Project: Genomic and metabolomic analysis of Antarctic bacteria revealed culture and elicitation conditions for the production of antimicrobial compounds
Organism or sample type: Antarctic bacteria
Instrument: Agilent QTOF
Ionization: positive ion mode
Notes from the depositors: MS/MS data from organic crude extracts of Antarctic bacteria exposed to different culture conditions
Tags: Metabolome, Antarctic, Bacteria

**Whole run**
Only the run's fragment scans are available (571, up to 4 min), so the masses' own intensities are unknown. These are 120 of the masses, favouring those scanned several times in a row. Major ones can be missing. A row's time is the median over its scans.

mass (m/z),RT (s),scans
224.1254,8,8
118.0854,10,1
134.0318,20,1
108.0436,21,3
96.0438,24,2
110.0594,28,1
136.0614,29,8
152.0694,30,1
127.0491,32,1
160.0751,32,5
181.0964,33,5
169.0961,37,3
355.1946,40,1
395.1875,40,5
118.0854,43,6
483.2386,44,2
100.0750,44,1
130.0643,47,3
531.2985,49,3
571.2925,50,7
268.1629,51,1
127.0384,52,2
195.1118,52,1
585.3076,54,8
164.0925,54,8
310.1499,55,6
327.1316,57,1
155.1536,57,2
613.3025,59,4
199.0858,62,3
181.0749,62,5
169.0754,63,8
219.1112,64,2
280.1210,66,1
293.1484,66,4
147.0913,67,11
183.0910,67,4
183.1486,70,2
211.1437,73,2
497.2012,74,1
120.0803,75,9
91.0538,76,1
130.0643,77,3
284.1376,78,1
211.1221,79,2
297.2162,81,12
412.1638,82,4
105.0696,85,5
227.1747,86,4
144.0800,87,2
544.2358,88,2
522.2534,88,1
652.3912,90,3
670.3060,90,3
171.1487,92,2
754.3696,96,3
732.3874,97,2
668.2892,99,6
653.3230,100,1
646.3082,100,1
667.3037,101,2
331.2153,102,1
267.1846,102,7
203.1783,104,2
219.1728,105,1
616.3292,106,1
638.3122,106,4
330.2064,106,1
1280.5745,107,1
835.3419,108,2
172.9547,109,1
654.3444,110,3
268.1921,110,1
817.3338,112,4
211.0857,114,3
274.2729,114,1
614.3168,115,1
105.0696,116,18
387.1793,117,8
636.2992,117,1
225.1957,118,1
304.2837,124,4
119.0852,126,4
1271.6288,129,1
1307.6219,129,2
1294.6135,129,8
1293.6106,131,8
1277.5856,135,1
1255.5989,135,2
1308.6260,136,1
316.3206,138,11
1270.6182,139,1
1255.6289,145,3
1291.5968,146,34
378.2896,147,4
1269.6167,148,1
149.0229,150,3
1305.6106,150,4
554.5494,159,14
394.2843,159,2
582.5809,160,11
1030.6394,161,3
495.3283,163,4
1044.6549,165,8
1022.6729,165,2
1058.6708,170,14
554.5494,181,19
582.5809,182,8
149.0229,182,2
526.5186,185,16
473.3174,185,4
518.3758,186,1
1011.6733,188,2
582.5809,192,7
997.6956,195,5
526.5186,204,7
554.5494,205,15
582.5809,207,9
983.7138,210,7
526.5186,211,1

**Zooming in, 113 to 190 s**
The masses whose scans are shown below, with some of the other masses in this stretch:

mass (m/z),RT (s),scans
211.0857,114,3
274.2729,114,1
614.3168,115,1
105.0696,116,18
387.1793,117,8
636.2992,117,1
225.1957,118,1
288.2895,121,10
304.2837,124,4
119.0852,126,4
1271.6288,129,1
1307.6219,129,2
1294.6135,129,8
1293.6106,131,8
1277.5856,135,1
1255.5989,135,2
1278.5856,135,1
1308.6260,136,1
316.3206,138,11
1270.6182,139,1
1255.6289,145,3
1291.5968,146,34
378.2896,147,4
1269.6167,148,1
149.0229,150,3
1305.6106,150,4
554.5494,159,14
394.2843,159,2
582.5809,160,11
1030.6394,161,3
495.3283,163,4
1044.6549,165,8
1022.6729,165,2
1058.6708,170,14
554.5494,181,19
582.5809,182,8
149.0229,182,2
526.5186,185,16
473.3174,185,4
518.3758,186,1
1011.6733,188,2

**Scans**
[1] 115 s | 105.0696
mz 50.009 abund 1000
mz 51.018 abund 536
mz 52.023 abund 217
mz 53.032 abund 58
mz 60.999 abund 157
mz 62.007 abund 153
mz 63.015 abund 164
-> Ion formula C8H9+; adduct and structure open. Much of the strong signal is not assigned to this ion.

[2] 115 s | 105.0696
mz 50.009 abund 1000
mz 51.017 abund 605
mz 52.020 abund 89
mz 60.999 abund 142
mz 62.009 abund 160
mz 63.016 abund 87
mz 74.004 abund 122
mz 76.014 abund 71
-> Ion formula C8H9+; adduct and structure open. Much of the strong signal is not assigned to this ion.

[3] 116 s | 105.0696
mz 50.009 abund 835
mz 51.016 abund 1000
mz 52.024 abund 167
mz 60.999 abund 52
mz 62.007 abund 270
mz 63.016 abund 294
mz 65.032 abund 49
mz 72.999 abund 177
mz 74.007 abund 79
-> Ion formula C8H9+; adduct and structure open. Much of the strong signal is not assigned to this ion.

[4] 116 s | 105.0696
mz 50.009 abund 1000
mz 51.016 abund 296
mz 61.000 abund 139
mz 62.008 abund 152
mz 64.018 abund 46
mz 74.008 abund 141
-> Ion formula C8H9+; adduct and structure open. Much of the strong signal is not assigned to this ion.

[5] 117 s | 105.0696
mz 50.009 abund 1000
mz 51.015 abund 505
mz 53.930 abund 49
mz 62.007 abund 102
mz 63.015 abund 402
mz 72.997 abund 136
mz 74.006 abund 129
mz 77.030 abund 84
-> Ion formula C8H9+; adduct and structure open. Much of the strong signal is not assigned to this ion.

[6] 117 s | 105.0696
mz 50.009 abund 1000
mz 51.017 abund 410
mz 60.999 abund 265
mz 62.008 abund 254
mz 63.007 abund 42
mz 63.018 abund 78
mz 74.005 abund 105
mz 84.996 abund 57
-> Ion formula C8H9+; adduct and structure open. Much of the strong signal is not assigned to this ion.

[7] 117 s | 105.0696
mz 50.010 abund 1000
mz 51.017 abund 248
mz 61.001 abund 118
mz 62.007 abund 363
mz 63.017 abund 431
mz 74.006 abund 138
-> Ion formula C8H9+; adduct and structure open. Much of the strong signal is not assigned to this ion.

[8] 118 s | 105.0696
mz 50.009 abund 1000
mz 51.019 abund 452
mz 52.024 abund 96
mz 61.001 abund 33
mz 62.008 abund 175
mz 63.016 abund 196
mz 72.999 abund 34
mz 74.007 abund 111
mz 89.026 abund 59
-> Ion formula C8H9+; adduct and structure open. Much of the strong signal is not assigned to this ion.

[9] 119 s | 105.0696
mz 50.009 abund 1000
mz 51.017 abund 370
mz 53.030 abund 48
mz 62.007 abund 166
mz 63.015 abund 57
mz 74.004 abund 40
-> Ion formula C8H9+; adduct and structure open. Much of the strong signal is not assigned to this ion.

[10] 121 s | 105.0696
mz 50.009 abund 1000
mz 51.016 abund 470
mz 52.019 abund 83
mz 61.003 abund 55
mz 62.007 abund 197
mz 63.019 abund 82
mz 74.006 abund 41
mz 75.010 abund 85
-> Ion formula C8H9+; adduct and structure open. Much of the strong signal is not assigned to this ion.

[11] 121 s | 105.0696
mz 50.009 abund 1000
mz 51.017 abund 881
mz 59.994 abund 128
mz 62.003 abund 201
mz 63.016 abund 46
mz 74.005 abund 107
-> Ion formula C8H9+; adduct and structure open. Much of the strong signal is not assigned to this ion.

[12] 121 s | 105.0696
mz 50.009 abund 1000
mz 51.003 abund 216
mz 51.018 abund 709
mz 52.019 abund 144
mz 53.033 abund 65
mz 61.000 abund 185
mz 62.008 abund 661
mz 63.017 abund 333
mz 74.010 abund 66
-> Ion formula C8H9+; adduct and structure open. Much of the strong signal is not assigned to this ion.

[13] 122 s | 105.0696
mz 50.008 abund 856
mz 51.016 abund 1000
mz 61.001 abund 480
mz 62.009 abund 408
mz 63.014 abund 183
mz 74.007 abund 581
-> Ion formula C8H9+; adduct and structure open. Much of the strong signal is not assigned to this ion.

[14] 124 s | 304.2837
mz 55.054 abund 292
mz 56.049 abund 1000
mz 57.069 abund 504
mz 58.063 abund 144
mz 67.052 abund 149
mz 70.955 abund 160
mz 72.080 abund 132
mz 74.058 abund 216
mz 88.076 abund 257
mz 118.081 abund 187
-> C17H38NO3+; most likely C17H37NO3 as [M+H]+. No structure assigned. Confidence 0.75.
Candidates for C17H37NO3 [M+H]+, with the chance of each:
  N,N-bis(2-hydroxyethyl)tridecan-1-amine oxide, CCCCCCCCCCCCC[N+]([O-])(CCO)CCO: 0.12
  CCCCCCCCCCCC[N+]([O-])(CCO)CCCO (in silico): 0.03
  other: 0.85
Assigned peaks:
  55.054 C4H7+
  56.049 C3H6N+
  57.069 C4H9+
  72.080 C4H10N+
  88.076 C4H10NO+

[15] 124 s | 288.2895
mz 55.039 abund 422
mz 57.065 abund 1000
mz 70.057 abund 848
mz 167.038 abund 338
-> Tentative composition C17H38NO2+. Much of the strong signal is not assigned to this ion.

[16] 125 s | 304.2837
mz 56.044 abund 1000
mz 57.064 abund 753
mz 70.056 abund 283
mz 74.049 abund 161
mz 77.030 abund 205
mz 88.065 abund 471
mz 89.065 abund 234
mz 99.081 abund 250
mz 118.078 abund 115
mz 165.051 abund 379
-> Tentative composition C17H38NO3+. Another ion of the same compound would help confirm this. Much of the strong signal is not assigned to this ion.

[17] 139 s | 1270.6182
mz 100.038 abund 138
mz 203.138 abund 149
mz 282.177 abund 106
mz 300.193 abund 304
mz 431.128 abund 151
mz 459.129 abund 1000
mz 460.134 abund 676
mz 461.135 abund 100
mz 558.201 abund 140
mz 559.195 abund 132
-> Not annotated.

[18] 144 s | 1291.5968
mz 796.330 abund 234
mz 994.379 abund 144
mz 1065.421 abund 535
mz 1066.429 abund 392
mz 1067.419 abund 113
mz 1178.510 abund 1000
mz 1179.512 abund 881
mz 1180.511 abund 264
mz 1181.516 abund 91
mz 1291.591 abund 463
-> Tentative composition C62H84N12NaO17+. Confidence 0.62.

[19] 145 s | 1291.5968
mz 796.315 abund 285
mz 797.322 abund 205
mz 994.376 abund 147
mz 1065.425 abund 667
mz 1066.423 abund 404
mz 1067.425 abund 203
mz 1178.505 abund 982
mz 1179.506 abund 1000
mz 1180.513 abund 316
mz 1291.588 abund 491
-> Tentative composition C62H84N12NaO17+. Confidence 0.62. Class: Peptidomimetics.

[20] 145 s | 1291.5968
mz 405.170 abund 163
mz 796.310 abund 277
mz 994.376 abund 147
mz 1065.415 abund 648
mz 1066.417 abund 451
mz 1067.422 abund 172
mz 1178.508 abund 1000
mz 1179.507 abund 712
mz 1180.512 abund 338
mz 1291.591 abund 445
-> Tentative composition C62H84N12NaO17+. Confidence 0.62.

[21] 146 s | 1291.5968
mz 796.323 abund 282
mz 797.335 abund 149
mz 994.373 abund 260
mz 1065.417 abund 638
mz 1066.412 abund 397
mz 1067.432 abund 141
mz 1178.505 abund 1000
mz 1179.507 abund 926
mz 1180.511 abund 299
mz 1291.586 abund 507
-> Tentative composition C62H84N12NaO17+. Confidence 0.62.

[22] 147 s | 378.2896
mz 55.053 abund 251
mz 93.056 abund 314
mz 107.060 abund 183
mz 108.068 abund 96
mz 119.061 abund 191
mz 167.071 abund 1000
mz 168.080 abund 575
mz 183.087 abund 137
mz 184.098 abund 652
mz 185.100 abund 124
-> Low-mass fragments fit 55.053 C4H7+.

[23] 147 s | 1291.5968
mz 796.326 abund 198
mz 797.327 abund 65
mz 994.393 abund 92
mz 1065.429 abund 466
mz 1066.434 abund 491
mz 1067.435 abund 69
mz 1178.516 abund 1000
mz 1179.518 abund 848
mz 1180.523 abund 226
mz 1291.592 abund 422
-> Tentative composition C62H84N12NaO17+. Confidence 0.62.

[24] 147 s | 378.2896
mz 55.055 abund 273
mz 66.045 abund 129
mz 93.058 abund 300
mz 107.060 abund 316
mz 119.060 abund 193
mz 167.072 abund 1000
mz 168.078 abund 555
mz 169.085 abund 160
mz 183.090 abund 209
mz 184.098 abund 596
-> Low-mass fragments fit 55.055 C4H7+.

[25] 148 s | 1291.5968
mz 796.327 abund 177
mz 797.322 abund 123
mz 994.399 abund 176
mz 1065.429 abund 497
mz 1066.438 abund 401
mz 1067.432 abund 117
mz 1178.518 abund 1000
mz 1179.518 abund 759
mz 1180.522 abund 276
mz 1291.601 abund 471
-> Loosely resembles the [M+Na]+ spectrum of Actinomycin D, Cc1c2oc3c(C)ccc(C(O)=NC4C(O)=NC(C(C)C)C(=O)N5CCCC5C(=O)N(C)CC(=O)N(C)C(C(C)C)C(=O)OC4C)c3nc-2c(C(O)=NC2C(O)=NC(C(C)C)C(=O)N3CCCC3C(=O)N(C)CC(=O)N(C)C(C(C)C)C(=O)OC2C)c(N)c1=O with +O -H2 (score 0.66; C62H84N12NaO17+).

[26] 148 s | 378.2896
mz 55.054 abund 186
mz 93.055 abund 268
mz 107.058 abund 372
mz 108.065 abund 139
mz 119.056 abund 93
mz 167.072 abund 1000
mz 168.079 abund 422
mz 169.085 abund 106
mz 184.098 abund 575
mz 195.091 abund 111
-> Low-mass fragments fit 108.065 C3H10NO3+, 55.054 C4H7+.

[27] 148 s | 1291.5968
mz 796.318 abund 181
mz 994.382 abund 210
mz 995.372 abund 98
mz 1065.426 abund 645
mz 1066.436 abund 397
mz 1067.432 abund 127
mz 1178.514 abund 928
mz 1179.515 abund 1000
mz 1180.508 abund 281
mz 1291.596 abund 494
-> Tentative composition C62H84N12NaO17+. Confidence 0.62.

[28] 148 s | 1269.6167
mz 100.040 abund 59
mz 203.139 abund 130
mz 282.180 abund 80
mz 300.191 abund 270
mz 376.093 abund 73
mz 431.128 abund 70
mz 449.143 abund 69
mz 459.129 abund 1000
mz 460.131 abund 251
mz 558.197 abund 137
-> C62H84N12O17, [M+H]+: Actinomycin X2 or an isomer (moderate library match). O1C(=O)C(C(C)C)N(C)C(=O)CN(C)C(=O)C2CC(=O)CN2C(=O)C(C(C)C)NC(=O)C(NC(=O)c2c3nc4c(C(=O)NC5C(=O)NC(C(C)C)C(=O)N6CCCC6C(=O)N(C)CC(=O)N(C)C(C(C)C)C(=O)OC5C)ccc(C)c4oc-3c(C)c(=O)c2N)C1C.
Assigned peaks:
  100.040 C4H6NO2+
  203.139 C9H19N2O3+

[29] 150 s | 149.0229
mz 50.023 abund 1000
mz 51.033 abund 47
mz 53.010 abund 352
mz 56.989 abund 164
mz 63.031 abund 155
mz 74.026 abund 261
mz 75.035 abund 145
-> Tentative composition C8H5O3+. Much of the strong signal is not assigned to this ion.

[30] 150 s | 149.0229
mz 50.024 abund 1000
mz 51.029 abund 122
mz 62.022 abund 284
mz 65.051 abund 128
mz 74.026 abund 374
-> Tentative composition C8H5O3+. A better scan would help confirm this. Much of the strong signal is not assigned to this ion.

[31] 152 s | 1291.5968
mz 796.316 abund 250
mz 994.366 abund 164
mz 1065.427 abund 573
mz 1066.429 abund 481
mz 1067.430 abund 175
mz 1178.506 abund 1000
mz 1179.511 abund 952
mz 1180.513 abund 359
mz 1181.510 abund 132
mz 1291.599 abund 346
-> Comes out with scan 28, and the two masses fit one molecule, C62H84N12O17, as [M+H]+ there and [M+Na]+ here. The ion is then C62H84N12NaO17+.

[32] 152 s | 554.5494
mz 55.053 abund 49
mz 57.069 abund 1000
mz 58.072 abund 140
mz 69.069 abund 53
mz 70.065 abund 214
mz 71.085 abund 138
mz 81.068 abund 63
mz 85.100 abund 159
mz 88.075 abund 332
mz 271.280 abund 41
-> Tentative composition C35H72NO3+. Confidence 0.88.
Assigned peaks:
  55.053 C4H7+
  57.069 C4H9+
  69.069 C5H9+
  71.085 C5H11+
  81.068 C6H9+
  85.100 C6H13+

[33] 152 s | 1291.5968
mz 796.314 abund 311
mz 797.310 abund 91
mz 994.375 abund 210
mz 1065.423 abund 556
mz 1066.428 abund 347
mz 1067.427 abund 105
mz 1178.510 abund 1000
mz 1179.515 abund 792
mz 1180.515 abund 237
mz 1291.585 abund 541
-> Comes out with scan 28, and together they fit one molecule, C62H84N12O17, as [M+H]+ there and [M+Na]+ here. That would make the ion C62H84N12NaO17+.

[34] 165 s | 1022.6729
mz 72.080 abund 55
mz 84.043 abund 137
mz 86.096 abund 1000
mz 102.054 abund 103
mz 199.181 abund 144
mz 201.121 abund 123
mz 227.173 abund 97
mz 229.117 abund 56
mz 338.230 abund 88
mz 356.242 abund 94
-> C52H92N7O13+; most likely C52H91N7O13 as [M+H]+. No structure assigned. Confidence 0.96.
Assigned peaks:
  72.080 C4H10N+
  84.043 C4H6NO+
  86.096 C5H12N+
  102.054 C4H8NO2+
  199.181 C11H23N2O+

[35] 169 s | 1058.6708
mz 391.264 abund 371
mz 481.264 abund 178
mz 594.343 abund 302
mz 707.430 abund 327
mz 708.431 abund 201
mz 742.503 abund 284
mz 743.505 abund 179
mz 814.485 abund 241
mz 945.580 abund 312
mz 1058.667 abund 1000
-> [M+Na]+ of C53H93N7O13; a weak lead is CC(C)CCCCCCCCCCC1OC(=O)C(CC(C)C)NC(=O)C(CC(C)C)NC(=O)C(CC(=O)O)NC(=O)C(C(C)C)NC(=O)C(CC(C)C)NC(=O)C(CC(C)C)NC(=O)C(CCC(=O)O)NC1=O or something close to it. Confidence 0.50.

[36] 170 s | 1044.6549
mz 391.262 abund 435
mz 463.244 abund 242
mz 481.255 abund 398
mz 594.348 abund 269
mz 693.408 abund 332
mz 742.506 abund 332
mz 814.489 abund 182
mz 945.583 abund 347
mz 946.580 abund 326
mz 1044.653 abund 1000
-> Elutes with scan 34, and together they fit one molecule, C52H91N7O13, as [M+H]+ there and [M+Na]+ here. The ion is then C52H91N7NaO13+.
Candidates for C52H91N7O13 [M+Na]+, with the chance of each:
  Surfactin B, CC(C)CCCCCCCCC1CC(=O)NC(CCC(=O)O)C(=O)NC(CC(C)C)C(=O)NC(CC(C)C)C(=O)NC(C(C)C)C(=O)NC(CC(=O)O)C(=O)NC(CC(C)C)C(=O)NC(CC(C)C)C(=O)O1: 0.15
  Surfactin, CCCCCCCCCCCC1CC(=O)NC(CCC(=O)O)C(=O)NC(CC(C)C)C(=O)NC(CC(C)C)C(=O)NC(C(C)C)C(=O)NC(CC(=O)O)C(=O)NC(CC(C)C)C(=O)NC(CC(C)C)C(=O)O1: 0.10
  other: 0.75

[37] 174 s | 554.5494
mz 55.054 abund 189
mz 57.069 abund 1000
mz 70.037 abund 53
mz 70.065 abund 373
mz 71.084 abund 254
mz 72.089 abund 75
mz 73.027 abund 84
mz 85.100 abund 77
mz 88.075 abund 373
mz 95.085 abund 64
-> Tentative composition C35H72NO3+. Confidence 0.88.
Assigned peaks:
  55.054 C4H7+
  57.069 C4H9+
  71.084 C5H11+
  73.027 C3H5O2+
  85.100 C6H13+
  95.085 C7H11+

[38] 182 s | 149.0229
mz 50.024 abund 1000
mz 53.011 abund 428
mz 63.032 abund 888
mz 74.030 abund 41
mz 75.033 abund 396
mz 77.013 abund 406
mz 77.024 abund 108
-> Tentative composition C8H5O3+. A better scan would help confirm this. Much of the strong signal is not assigned to this ion.

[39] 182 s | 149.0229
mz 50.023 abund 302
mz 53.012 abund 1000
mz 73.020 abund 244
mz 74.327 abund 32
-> Tentative composition C8H5O3+. A better scan would help confirm this. Much of the strong signal is not assigned to this ion.

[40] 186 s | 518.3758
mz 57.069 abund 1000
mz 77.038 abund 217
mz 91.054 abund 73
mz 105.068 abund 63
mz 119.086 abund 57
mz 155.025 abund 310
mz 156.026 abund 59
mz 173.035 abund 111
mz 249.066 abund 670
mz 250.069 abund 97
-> C31H53NO3P+; most likely C31H49O3P as [M+NH4]+. No structure assigned. Confidence 0.83.
Assigned peaks:
  57.069 C4H9+
  77.038 C6H5+
  91.054 C7H7+
  105.068 C8H9+
  119.086 C9H11+
  173.035 C7H10O3P+
  249.066 C13H14O3P+

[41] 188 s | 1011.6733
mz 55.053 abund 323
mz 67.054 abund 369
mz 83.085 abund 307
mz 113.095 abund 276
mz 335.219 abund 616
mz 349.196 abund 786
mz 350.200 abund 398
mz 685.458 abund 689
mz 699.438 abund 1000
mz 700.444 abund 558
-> Tentative composition C57H96NaO13+.
Assigned peaks:
  55.053 C4H7+
  67.054 C5H7+
  83.085 C6H11+
  113.095 C7H13O+

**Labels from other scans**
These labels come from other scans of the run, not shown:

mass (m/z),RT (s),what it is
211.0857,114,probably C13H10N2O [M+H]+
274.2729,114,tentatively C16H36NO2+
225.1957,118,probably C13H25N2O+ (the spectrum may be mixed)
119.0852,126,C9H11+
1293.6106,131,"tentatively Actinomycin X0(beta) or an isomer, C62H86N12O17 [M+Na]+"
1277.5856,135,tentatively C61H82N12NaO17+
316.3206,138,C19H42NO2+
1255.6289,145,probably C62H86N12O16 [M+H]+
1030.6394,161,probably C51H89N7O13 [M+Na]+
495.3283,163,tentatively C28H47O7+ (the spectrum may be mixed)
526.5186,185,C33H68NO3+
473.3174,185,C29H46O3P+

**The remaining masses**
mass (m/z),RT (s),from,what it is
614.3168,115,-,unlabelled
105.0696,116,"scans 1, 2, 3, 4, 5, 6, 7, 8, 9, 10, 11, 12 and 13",probably C8H9+ (the spectrum may be mixed)
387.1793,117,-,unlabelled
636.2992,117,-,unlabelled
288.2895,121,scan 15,tentatively C17H38NO2+ (the spectrum may be mixed)
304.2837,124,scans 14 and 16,probably C17H37NO3 [M+H]+
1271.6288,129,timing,probably [M+H]+ of the molecule that gives 1293.6106 (tentatively Actinomycin X0(beta) or an isomer)
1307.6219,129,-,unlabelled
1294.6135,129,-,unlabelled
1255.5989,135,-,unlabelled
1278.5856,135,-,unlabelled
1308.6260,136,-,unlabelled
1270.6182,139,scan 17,unlabelled
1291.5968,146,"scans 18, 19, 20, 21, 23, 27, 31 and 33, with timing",probably [M+Na]+ of the molecule that gives 1269.6167 (tentatively Actinomycin X2 or an isomer)
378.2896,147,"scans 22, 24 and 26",unlabelled
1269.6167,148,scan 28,"tentatively Actinomycin X2 or an isomer, C62H84N12O17 [M+H]+"
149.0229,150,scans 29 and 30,tentatively C8H5O3+ (the spectrum may be mixed)
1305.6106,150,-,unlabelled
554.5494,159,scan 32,tentatively C35H72NO3+
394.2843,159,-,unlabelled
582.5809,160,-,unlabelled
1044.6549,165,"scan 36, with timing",probably [M+Na]+ of the molecule that gives 1022.6729 (C52H91N7O13)
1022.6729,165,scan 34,probably C52H91N7O13 [M+H]+
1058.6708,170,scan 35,"tentatively CC(C)CCCCCCCCCCC1OC(=O)C(CC(C)C)NC(=O)C(CC(C)C)NC(=O)C(CC(=O)O)NC(=O)C(C(C)C)NC(=O)C(CC(C)C)NC(=O)C(CC(C)C)NC(=O)C(CCC(=O)O)NC1=O or an isomer, C53H93N7O13 [M+Na]+"
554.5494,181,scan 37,tentatively C35H72NO3+
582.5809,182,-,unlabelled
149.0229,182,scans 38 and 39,tentatively C8H5O3+ (the spectrum may be mixed)
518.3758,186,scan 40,probably C31H49O3P [M+NH4]+
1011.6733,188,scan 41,tentatively C57H96NaO13+

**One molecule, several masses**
- At 131 s, 2 masses probably come from one molecule, tentatively Actinomycin X0(beta) or an isomer (C62H86N12O17): 1293.6106 [M+Na]+ and 1271.6288 [M+H]+.
- At 148 s, 2 masses probably come from one molecule, tentatively Actinomycin X2 or an isomer (C62H84N12O17): 1269.6167 [M+H]+ and 1291.5968 [M+Na]+.
- At 165 s, 2 masses probably come from one molecule, C52H91N7O13: 1022.6729 [M+H]+ and 1044.6549 [M+Na]+.